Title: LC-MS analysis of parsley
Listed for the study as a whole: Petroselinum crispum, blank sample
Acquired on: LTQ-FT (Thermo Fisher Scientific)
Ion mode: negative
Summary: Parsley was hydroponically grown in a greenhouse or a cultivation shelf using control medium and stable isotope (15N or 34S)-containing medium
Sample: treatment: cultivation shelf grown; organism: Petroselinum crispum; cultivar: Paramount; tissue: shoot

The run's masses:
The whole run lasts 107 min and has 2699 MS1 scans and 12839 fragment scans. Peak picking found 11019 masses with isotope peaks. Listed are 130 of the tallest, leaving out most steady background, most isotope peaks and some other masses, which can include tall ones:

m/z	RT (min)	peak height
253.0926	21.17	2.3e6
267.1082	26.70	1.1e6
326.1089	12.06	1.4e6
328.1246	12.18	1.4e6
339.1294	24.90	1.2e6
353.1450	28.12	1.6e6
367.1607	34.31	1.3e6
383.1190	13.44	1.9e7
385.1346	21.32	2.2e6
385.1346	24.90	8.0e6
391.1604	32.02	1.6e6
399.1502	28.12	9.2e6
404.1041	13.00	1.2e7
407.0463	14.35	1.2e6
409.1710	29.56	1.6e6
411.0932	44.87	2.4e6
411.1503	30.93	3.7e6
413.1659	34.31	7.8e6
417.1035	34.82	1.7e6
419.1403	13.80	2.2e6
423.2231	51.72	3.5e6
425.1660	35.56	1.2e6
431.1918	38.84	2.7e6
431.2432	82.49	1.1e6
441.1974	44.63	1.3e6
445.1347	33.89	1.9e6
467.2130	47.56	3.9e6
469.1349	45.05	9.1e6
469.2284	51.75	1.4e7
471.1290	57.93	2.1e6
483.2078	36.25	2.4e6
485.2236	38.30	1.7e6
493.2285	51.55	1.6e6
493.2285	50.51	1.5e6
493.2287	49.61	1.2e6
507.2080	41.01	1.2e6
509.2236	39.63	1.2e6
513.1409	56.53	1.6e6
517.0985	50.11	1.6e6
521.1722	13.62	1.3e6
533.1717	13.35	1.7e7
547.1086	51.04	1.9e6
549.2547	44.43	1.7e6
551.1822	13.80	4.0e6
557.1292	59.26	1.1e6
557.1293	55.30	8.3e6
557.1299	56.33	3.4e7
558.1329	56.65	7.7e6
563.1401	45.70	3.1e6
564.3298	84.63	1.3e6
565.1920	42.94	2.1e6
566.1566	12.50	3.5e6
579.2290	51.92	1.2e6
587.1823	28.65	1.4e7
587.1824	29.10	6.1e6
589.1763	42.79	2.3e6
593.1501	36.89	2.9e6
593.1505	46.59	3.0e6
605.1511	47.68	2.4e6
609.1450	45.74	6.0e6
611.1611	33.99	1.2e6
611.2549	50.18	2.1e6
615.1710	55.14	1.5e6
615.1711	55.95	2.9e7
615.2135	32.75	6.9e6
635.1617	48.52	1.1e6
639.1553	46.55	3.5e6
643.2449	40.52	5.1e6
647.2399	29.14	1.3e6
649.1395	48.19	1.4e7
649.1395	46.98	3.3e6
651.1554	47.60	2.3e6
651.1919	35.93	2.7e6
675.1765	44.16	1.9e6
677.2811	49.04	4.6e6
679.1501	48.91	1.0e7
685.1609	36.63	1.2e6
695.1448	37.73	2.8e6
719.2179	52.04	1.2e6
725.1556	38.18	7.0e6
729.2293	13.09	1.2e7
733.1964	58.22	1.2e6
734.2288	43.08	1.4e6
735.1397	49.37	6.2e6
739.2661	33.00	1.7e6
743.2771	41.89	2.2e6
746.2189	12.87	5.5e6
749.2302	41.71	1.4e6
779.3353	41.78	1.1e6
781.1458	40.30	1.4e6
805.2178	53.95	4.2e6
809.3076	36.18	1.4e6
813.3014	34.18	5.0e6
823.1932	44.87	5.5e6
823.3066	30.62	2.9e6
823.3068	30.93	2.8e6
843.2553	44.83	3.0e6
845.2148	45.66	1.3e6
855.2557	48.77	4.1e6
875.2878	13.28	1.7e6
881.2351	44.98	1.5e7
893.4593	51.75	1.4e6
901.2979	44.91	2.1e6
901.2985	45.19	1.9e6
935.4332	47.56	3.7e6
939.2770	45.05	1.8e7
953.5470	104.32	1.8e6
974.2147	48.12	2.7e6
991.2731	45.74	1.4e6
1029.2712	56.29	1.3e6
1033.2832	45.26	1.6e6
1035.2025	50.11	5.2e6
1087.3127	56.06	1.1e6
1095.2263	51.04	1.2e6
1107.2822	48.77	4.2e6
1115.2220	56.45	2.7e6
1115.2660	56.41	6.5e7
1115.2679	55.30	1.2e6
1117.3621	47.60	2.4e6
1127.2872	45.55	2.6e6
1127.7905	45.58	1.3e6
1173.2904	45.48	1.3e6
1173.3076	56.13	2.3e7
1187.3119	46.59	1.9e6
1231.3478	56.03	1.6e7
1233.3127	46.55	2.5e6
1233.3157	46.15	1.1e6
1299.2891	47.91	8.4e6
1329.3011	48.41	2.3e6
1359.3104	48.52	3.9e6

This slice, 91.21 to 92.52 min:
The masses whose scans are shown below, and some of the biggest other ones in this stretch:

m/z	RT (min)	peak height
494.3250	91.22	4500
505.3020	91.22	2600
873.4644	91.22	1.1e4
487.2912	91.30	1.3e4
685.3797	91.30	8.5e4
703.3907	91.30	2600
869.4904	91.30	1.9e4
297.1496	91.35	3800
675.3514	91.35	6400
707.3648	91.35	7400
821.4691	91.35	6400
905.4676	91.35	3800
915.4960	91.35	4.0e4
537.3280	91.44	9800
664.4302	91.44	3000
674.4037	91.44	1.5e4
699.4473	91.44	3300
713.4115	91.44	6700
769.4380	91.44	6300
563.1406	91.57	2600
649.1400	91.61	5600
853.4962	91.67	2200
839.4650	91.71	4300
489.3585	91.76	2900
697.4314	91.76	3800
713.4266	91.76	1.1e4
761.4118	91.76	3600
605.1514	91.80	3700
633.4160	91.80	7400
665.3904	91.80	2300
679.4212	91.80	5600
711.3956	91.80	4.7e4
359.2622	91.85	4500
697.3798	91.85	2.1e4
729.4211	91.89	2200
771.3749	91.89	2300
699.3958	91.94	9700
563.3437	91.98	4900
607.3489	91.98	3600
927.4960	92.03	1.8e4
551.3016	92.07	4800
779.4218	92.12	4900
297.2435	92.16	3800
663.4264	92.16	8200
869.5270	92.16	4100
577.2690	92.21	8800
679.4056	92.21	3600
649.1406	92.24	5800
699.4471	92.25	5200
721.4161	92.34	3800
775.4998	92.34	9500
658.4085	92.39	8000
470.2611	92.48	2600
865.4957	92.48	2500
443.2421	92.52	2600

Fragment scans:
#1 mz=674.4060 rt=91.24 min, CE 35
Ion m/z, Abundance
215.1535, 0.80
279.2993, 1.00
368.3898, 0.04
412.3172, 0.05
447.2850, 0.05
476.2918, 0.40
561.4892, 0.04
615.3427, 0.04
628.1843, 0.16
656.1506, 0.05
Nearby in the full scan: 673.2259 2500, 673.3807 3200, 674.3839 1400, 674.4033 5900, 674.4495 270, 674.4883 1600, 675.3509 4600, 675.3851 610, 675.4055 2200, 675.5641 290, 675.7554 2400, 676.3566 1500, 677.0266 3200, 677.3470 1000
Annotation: Tentative composition C34H61NO10P-. This scan alone may not settle the call.

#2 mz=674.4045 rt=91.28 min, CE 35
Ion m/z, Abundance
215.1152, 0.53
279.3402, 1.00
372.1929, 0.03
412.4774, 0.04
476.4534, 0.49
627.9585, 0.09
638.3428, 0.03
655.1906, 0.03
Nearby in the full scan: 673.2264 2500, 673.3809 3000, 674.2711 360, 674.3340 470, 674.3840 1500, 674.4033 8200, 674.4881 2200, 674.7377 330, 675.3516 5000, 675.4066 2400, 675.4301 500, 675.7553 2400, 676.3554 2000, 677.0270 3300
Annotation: Tentative composition C34H61NO10P-. This scan alone may not settle the call.

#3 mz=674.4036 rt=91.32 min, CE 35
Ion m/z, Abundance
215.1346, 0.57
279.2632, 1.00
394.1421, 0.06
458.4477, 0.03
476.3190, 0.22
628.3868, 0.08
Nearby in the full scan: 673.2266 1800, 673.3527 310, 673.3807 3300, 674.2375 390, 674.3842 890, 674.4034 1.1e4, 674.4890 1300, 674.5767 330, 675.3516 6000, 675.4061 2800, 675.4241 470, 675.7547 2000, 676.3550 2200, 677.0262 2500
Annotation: Tentative composition C34H61NO10P-. This scan alone may not settle the call. Much of the strong signal is not assigned to this ion.

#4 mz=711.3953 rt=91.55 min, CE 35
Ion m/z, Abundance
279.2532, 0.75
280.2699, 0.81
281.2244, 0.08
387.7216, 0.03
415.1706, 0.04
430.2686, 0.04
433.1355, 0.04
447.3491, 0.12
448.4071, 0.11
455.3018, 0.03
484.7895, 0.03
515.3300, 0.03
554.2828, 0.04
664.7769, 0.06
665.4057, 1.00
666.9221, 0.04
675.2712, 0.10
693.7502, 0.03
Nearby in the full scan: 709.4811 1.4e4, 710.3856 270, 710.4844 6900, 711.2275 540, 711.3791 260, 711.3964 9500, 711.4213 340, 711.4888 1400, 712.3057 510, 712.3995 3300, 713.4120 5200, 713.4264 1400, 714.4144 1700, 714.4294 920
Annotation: Tentative composition C37H59O13-. This scan alone may not settle the call. Much of the strong signal is not assigned to this ion.

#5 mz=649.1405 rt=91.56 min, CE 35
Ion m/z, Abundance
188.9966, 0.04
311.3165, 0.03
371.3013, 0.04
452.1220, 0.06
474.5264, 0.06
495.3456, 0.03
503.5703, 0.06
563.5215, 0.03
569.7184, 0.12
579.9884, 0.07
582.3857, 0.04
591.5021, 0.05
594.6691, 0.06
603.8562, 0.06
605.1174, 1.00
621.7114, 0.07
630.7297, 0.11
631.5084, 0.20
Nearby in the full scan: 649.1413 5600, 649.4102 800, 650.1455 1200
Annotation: Tentative formulas, best first: C29H29O17- 0.19.

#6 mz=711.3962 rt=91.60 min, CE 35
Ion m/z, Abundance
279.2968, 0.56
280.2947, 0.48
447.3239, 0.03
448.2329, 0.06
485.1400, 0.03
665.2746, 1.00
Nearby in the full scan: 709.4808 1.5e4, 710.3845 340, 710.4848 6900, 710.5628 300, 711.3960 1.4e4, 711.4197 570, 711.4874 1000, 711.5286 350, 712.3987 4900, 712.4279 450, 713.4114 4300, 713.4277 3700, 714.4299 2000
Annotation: Tentative composition C37H59O13-. This scan alone may not settle the call. Much of the strong signal is not assigned to this ion.

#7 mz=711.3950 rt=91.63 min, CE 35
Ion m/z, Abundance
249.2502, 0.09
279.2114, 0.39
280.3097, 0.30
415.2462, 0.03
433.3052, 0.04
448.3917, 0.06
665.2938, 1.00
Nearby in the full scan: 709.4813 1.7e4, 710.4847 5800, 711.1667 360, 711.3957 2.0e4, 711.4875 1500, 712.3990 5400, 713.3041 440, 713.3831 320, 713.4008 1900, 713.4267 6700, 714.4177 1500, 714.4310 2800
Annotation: Tentative composition C37H59O13-. This scan alone may not settle the call. Much of the strong signal is not assigned to this ion.

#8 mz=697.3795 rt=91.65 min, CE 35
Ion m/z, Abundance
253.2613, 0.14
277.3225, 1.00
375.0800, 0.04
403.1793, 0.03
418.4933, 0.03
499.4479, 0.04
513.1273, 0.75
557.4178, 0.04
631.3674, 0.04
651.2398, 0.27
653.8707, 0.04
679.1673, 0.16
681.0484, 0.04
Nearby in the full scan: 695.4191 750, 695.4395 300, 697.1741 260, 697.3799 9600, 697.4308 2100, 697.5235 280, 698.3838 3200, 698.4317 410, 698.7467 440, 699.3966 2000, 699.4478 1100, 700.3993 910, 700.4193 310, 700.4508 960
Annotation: Tentative composition C36H57O13-. Much of the strong signal is not assigned to this ion.

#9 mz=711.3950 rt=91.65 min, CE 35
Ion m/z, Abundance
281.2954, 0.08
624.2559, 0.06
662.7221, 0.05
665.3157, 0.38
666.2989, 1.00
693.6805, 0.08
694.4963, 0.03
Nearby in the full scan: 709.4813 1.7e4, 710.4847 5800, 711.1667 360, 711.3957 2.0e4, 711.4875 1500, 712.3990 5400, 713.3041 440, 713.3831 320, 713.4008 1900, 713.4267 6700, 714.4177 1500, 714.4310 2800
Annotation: Tentative composition C37H59O13-. This scan alone may not settle the call. Much of the strong signal is not assigned to this ion.

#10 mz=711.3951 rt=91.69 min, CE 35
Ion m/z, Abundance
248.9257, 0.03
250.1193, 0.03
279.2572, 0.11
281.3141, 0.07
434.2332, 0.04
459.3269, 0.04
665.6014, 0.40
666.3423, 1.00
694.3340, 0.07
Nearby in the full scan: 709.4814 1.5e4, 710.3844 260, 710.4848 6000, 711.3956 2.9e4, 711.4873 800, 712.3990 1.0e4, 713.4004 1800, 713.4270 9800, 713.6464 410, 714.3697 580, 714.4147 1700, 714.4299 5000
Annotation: Tentative composition C37H59O13-. This scan alone may not settle the call. Much of the strong signal is not assigned to this ion.

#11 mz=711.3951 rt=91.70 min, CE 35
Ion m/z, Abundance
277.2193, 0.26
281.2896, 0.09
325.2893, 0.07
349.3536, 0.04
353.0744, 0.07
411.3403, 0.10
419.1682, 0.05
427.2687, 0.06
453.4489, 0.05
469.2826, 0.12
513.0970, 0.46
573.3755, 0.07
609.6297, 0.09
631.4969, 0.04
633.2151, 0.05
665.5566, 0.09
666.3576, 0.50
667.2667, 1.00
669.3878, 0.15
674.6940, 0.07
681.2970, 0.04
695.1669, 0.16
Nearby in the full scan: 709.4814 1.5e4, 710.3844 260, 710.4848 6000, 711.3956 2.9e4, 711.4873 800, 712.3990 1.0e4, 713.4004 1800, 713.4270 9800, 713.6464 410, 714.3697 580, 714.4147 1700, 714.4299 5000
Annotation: Tentative composition C37H59O13-. Much of the strong signal is not assigned to this ion.

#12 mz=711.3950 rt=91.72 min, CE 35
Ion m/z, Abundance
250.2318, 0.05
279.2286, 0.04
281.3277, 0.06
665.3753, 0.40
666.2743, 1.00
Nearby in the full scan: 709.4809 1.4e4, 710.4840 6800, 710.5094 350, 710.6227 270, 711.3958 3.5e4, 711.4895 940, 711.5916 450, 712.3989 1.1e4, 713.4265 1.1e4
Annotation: Tentative composition C37H59O13-. This scan alone may not settle the call. Much of the strong signal is not assigned to this ion.

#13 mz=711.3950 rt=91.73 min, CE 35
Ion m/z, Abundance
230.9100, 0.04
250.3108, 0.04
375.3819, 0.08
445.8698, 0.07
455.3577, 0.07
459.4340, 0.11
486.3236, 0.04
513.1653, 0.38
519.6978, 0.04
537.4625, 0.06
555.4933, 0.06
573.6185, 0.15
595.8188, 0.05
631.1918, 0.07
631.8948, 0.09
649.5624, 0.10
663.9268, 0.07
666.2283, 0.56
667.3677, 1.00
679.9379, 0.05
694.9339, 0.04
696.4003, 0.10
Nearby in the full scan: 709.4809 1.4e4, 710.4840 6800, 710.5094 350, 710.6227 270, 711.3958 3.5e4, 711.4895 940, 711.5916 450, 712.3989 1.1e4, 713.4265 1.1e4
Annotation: Tentative composition C37H59O13-. This scan alone may not settle the call.

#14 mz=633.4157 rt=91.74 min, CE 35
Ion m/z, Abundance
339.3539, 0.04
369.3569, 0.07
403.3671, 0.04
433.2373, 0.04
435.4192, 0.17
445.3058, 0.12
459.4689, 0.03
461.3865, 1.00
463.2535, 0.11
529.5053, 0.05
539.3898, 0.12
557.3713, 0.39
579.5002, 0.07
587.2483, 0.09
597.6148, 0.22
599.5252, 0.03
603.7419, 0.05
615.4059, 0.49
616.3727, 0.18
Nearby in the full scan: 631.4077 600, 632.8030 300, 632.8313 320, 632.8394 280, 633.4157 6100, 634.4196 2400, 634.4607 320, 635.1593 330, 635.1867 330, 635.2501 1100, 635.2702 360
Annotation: Mass differences fit H2O to 615.4059. Fragments: 615.4059 C40H55O5-, 539.3898 C38H51O2-, 433.2373 C28H33O4-. Tentative composition C40H57O6-.

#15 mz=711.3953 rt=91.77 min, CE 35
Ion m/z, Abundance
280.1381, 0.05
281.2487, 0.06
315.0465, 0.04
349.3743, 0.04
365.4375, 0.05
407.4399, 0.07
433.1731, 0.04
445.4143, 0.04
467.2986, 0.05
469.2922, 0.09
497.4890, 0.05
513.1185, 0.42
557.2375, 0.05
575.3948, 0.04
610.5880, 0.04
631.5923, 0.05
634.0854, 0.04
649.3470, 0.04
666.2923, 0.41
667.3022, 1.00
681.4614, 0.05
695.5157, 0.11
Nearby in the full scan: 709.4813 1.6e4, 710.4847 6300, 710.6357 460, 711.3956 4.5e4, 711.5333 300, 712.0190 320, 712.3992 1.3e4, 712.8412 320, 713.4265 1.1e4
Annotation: Tentative composition C37H59O13-. This scan alone may not settle the call. Much of the strong signal is not assigned to this ion.

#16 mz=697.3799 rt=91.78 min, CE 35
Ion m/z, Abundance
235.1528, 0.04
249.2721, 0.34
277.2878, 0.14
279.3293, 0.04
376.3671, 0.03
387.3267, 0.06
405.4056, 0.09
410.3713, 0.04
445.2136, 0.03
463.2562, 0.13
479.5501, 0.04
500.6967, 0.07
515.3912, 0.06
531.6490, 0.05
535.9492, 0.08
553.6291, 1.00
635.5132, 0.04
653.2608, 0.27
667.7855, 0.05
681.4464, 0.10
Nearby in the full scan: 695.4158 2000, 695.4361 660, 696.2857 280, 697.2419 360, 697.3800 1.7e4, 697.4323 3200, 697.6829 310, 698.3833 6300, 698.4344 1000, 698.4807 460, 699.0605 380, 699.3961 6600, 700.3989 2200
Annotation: Fragment formulas: 463.2562 C22H39O10-, 387.3267 C26H43O2-. Tentative composition C36H57O13-. Much of the strong signal is not assigned to this ion.

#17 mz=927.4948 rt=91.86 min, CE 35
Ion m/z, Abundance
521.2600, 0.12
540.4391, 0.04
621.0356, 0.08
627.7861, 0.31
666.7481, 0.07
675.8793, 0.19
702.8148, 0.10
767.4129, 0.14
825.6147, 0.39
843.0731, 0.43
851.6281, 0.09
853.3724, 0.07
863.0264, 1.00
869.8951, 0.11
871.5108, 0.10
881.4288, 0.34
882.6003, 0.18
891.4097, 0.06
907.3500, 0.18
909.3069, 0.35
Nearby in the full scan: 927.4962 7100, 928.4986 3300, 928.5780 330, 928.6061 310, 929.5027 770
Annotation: Tentative composition C47H75O18-. Much of the strong signal is not assigned to this ion.

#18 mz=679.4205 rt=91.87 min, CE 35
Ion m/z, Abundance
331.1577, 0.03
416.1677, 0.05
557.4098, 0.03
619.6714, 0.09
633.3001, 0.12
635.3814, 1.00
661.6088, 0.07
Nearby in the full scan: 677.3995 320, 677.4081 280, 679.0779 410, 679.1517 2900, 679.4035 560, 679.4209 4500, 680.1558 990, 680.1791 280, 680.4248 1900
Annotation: No annotation. The spectrum may be mixed.

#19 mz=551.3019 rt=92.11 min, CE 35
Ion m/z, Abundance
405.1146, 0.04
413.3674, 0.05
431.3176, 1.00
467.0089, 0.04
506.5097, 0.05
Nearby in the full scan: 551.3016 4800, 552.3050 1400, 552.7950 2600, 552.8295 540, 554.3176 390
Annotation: Tentative formulas, best first: C33H43O7- 0.12; C34H39N4O3- 0.10; C25H49N2O7P2- 0.10.

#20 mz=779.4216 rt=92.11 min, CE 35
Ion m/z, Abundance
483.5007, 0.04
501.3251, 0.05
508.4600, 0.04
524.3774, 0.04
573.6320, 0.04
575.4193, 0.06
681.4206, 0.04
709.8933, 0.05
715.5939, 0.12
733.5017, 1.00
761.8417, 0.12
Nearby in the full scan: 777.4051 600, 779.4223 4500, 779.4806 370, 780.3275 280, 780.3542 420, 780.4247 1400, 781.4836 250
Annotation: Tentative composition C41H63O14-. Much of the strong signal is not assigned to this ion.

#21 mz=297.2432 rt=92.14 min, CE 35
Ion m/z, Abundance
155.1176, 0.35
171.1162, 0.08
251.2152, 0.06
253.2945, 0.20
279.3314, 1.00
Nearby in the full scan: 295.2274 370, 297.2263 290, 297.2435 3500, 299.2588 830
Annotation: Tentative composition C18H33O3-. Much of the strong signal is not assigned to this ion.

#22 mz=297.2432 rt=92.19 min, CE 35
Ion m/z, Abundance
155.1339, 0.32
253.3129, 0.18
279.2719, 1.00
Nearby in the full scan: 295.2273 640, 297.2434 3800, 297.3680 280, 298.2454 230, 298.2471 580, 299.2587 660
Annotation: Composition C18H33O3-; not identified further. This scan alone may not settle the call. Much of the strong signal is not assigned to this ion.

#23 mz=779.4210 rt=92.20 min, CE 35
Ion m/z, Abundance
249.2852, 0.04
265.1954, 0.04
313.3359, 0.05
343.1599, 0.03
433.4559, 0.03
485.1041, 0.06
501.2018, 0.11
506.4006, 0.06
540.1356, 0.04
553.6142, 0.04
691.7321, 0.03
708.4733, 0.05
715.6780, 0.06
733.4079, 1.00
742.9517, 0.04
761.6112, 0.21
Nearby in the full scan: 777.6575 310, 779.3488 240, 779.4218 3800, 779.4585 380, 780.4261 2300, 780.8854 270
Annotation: Tentative composition C41H63O14-.

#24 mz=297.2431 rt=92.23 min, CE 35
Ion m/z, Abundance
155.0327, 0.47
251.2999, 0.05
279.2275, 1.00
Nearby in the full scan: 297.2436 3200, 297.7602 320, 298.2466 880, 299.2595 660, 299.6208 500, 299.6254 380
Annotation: C18H33O3-; most likely C18H34O3 as [M-H]-. No structure assigned. Much of the strong signal is not assigned to this ion.

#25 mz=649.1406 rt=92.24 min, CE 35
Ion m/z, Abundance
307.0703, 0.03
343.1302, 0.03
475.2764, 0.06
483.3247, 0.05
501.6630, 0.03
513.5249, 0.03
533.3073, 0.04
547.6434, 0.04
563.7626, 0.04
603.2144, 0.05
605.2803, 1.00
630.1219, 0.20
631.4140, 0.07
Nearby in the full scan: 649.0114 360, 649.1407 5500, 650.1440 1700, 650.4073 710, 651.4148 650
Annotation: Tentative composition C29H29O17-. Much of the strong signal is not assigned to this ion.

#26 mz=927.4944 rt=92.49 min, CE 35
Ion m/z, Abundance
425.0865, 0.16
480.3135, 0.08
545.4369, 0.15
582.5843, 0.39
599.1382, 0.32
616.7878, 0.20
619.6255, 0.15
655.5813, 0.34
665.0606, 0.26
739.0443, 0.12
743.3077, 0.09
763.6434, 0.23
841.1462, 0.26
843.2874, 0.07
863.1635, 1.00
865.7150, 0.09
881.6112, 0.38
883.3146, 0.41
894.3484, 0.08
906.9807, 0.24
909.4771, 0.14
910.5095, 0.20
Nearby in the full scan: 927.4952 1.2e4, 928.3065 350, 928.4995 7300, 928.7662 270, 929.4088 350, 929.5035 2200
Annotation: Fragments: 545.4369 C38H57O2-, 425.0865 C22H17O9-. Tentative composition C47H75O18-. Much of the strong signal is not assigned to this ion.

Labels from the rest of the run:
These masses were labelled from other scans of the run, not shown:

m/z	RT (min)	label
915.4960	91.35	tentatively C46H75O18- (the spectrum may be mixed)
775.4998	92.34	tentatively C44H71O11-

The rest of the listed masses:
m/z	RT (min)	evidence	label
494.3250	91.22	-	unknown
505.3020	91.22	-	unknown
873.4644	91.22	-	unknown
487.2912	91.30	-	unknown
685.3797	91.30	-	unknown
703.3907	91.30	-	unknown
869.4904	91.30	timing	probably [M-H]- of the molecule that gives 915.4960 (tentatively C45H74O16)
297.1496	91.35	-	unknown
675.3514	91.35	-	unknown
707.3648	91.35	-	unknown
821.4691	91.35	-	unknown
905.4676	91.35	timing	probably [M+Cl]- of the molecule that gives 915.4960 (tentatively C45H74O16)
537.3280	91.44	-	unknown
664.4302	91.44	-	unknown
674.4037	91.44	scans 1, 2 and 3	tentatively C34H61NO10P-
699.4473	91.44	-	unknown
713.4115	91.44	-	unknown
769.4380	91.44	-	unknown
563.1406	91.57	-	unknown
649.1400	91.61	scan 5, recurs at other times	unknown (perhaps background, or a peak's tail)
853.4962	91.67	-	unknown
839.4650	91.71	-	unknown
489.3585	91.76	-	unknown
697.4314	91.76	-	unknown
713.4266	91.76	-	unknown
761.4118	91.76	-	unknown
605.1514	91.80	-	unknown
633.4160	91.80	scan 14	tentatively C40H57O6-
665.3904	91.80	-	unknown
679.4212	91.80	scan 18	unknown
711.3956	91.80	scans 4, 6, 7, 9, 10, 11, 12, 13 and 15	tentatively C37H59O13- (the spectrum may be mixed)
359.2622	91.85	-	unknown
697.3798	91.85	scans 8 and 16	tentatively C36H57O13- (the spectrum may be mixed)
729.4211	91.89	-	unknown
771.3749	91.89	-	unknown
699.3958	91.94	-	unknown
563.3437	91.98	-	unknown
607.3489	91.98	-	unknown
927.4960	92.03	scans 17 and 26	tentatively C47H75O18- (the spectrum may be mixed)
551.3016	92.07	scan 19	unknown
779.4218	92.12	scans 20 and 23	tentatively C41H63O14- (the spectrum may be mixed)
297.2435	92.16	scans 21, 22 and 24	probably C18H34O3 [M-H]- (the spectrum may be mixed)
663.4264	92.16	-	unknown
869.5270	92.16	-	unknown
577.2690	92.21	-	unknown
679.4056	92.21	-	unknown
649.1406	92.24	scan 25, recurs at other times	tentatively C29H29O17- (the spectrum may be mixed) (perhaps background, or a peak's tail)
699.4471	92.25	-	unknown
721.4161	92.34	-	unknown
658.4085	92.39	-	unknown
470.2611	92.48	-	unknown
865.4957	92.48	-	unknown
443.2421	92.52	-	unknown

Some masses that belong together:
- At 91.35 min, 3 masses probably come from one molecule, C45H74O16: 915.4960 [M+HCOO]-, 869.4904 [M-H]- and 905.4676 [M+Cl]-.